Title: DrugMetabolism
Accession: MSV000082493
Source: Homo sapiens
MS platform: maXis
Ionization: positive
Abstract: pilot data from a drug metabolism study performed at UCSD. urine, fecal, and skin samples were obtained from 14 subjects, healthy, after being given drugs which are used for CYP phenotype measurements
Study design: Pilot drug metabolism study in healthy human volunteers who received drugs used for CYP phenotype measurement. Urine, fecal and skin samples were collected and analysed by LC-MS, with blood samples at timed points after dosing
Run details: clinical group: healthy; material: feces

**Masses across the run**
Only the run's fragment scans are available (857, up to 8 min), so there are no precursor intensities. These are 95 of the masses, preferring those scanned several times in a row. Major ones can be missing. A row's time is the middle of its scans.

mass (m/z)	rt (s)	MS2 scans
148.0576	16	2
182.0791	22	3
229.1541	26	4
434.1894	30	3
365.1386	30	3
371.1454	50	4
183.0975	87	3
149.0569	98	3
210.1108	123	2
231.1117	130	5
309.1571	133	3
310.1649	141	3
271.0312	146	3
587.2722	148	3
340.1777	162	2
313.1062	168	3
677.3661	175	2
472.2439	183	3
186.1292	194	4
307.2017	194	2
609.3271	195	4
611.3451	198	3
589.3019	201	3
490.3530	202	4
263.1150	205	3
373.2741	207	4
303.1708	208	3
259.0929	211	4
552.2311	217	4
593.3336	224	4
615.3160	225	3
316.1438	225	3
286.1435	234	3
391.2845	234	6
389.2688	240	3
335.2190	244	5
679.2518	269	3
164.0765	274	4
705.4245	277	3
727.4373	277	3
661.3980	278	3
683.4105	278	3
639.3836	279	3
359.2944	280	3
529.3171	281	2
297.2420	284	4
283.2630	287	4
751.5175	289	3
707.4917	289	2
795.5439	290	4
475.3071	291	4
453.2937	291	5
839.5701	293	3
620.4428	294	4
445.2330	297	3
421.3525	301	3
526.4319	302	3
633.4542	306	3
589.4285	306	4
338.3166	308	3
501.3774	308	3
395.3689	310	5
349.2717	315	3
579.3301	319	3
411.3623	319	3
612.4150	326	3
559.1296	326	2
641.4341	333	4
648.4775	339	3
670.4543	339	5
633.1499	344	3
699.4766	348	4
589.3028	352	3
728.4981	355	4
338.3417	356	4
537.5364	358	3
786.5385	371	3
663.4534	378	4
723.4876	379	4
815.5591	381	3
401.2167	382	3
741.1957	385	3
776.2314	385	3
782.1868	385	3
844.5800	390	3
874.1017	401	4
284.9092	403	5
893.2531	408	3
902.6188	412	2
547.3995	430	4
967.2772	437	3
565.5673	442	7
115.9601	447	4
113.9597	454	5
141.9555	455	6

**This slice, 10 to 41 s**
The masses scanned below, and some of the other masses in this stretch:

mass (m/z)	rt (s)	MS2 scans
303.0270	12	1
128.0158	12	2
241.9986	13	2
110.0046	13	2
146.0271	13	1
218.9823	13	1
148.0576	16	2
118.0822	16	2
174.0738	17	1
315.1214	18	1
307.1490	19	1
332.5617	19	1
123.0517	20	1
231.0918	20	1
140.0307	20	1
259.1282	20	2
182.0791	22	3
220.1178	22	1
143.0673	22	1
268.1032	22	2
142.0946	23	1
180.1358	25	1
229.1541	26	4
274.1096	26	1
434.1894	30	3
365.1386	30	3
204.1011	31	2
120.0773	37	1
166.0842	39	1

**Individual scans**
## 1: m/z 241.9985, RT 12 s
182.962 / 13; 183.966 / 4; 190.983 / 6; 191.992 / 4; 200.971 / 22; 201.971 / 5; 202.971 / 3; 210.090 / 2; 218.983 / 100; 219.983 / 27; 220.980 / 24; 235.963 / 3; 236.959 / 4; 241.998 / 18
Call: Reads as inorganic or metal-containing ion. (p = 0.80)

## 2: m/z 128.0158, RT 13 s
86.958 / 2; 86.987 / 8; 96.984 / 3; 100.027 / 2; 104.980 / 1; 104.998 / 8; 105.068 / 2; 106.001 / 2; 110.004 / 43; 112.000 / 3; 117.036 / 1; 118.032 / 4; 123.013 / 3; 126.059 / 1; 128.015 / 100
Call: C5H6NOS+; most likely C5H5NOS as [M+H]+. No structure assigned. A better scan would help confirm this. (p = 0.89).
Peaks:
- 128.015 C5H6NOS+ (precursor)
- 110.004 C5H4NS+ (H2O lost)
Structure candidates for C5H5NOS [M+H]+, most likely first:
- Pyrithione, On1ccccc1=S (43%)
- 5-sulfanyl-1H-pyridin-2-one, O=c1ccc(S)c[nH]1 (4%)
- 4-sulfanyl-1H-pyridin-2-one, O=c1cc(S)cc[nH]1 (4%)
- other (49%)

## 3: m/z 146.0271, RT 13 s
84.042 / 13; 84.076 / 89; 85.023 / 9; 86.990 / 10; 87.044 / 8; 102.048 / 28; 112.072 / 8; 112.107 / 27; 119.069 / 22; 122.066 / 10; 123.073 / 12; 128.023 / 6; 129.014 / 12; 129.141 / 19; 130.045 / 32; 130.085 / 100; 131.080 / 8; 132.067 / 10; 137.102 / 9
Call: Best ion formula, uncertain: C5H8NO2S+. This ion alone may not settle the call. Some main peaks are unassigned, so the spectrum may be mixed.

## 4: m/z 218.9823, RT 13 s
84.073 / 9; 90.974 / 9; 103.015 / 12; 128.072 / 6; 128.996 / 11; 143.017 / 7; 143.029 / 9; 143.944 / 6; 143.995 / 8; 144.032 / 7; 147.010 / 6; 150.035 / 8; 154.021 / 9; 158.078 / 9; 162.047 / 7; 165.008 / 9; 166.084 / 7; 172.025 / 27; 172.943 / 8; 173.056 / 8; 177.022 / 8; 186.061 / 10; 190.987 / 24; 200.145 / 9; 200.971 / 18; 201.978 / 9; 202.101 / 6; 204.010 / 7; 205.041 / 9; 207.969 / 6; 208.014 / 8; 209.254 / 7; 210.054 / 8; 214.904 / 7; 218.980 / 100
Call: Best ion formula, uncertain: C7H4N2NaO3S+. The call may need more than this one scan.

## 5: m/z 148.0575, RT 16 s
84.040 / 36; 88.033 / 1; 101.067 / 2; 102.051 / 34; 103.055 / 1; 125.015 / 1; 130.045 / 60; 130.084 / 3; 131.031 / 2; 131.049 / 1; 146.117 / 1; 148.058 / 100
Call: Ion formula C3H11NNaO4+; adduct and structure open. This ion alone may not settle the call.

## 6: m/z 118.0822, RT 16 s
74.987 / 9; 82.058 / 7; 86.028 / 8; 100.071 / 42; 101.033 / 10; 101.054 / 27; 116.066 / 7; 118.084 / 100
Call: Neutral losses: H2O to 100.071. No formula scored well. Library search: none.

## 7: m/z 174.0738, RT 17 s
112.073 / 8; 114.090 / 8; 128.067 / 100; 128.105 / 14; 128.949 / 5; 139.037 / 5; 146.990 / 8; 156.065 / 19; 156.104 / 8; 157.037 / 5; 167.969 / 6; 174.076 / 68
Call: Neutral losses: CH2O2 to 128.067. Formula candidates: C5H13NNaO4+, score 0.11. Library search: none.

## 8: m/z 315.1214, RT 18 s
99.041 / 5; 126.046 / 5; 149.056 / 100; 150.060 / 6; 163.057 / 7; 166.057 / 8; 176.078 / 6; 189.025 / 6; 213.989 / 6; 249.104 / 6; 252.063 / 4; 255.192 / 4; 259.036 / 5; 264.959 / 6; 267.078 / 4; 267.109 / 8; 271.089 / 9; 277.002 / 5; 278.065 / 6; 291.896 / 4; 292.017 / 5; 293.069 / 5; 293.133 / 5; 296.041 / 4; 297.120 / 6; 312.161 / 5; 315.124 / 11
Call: Best ion formula, uncertain: C18H19O5+. A better scan would help confirm this. Some main peaks are unassigned, so the spectrum may be mixed.

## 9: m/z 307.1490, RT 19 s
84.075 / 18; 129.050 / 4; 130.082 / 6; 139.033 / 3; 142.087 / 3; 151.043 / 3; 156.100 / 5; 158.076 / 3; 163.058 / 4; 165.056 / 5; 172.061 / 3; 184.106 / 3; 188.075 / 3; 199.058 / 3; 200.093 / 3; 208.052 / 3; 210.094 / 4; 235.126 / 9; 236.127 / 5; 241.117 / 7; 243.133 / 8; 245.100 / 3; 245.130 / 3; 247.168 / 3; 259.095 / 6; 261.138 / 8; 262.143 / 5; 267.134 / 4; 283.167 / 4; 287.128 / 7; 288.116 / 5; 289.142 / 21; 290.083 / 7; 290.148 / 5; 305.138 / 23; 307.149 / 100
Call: Neutral losses: CH2O2 + H2O to 243.133. By mass alone: 142.087 C7H12NO2+. No formula scored well. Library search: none.

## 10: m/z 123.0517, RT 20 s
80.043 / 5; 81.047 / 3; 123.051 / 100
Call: Best ion formula, uncertain: CH7N4O3+. A better scan would help confirm this.

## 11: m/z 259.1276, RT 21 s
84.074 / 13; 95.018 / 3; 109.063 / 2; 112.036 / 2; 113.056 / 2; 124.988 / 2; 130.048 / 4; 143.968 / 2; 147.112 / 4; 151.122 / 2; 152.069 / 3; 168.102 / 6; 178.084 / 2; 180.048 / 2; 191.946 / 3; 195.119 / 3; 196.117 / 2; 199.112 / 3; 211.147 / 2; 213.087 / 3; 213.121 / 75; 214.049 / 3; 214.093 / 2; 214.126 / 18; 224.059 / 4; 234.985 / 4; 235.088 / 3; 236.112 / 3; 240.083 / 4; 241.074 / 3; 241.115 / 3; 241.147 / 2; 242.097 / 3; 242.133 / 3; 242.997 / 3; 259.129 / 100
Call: C11H19N2O5+; most likely C11H18N2O5 as [M+H]+. No structure assigned. A better scan would help confirm this. (p = 0.76).
Peaks:
- 259.129 C11H19N2O5+ (precursor)
- 213.121 C10H17N2O3+ (CH2O2 lost)
- 168.102 C9H14NO2+ (C2H5NO3 lost)
- 152.069 C8H10NO2+
- 147.112 C6H15N2O2+
- 130.048 C5H8NO3+

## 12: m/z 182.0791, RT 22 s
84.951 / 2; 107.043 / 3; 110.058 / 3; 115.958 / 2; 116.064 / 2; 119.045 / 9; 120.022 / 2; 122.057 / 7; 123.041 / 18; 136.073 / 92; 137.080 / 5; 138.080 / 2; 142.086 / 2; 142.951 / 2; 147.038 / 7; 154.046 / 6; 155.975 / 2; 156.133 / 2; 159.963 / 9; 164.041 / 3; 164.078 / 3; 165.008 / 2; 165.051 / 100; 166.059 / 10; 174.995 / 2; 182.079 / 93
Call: Ion formula C9H12NO3+; adduct and structure open. A better scan would help confirm this.

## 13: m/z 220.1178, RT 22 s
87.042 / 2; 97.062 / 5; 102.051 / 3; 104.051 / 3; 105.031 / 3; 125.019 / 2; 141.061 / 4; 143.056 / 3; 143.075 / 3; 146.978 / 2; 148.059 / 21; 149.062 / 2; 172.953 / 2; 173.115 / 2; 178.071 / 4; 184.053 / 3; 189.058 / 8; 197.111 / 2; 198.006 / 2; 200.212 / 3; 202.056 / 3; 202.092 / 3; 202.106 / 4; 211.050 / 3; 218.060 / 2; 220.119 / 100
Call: Best ion formula, uncertain: C9H18NO5+.

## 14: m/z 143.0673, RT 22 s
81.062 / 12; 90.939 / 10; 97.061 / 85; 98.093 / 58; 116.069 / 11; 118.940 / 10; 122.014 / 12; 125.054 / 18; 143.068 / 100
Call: Best ion formula, uncertain: C5H12NaO3+.

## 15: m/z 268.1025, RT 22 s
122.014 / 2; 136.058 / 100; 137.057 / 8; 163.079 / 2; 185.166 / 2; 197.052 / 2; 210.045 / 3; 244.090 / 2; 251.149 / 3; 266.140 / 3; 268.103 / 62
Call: [M+H]+ of C10H13N5O4; a weak lead is Adenosine, Nc1ncnc2c1ncn2C1OC(CO)C(O)C1O or something close to it. A better scan would help confirm this. (p = 0.65).
Peaks:
- 268.103 C10H14N5O4+ (precursor)
- 137.057 C3H9N2O4+
Structure candidates for C10H13N5O4 [M+H]+, most likely first:
- Adenosine, Nc1ncnc2c1ncn2C1OC(CO)C(O)C1O (47%)
- 5-[(6-aminopurin-9-yl)methyl]oxolane-2,3,4-triol, Nc1ncnc2c1ncn2CC1OC(O)C(O)C1O (3%)
- other (50%)

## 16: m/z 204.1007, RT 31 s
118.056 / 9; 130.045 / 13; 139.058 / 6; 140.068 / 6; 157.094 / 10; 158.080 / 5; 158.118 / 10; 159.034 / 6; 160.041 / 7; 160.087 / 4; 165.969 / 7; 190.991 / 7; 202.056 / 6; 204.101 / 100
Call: Best ion formula, uncertain: C12H14NO2+. A better scan would help confirm this.

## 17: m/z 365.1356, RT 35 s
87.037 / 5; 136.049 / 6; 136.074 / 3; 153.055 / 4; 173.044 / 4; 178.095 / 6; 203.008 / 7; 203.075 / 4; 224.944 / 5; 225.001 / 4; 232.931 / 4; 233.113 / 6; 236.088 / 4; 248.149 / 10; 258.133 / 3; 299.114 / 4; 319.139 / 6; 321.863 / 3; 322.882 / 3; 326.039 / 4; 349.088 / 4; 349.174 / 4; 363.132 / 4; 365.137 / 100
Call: Best ion formula, uncertain: C20H22NaO5+. This ion alone may not settle the call.

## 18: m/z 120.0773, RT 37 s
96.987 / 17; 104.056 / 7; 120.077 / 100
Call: Best ion formula, uncertain: C3H10N3O2+. A better scan would help confirm this.

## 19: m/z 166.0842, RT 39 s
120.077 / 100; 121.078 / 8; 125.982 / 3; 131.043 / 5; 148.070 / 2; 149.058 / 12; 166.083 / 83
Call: Neutral losses: NH3 to 149.058, CH2O2 to 120.077. Formula candidates: C7H13NNaO2+, score 0.10. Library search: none.

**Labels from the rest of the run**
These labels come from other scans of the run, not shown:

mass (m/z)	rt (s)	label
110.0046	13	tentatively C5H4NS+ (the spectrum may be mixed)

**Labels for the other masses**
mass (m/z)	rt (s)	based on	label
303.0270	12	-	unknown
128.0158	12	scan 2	probably C5H5NOS [M+H]+
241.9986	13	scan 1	probably an inorganic or metal-containing ion
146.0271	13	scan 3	tentatively C5H8NO2S+ (the spectrum may be mixed)
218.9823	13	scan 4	tentatively C7H4N2NaO3S+
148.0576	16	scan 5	probably C3H11NNaO4+
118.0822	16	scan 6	unknown
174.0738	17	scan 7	unknown
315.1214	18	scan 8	tentatively C18H19O5+ (the spectrum may be mixed)
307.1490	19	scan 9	unknown
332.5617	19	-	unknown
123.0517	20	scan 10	tentatively CH7N4O3+
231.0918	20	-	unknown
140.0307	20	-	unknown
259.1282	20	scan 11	probably C11H18N2O5 [M+H]+
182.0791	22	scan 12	probably C9H12NO3+
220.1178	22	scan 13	tentatively C9H18NO5+
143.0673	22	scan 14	tentatively C5H12NaO3+
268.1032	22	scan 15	tentatively Adenosine or an isomer, C10H13N5O4 [M+H]+
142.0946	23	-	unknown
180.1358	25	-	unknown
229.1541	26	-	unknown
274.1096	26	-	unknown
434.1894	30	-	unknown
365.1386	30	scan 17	tentatively C20H22NaO5+
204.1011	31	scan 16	tentatively C12H14NO2+
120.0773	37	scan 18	tentatively C3H10N3O2+
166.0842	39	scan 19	unknown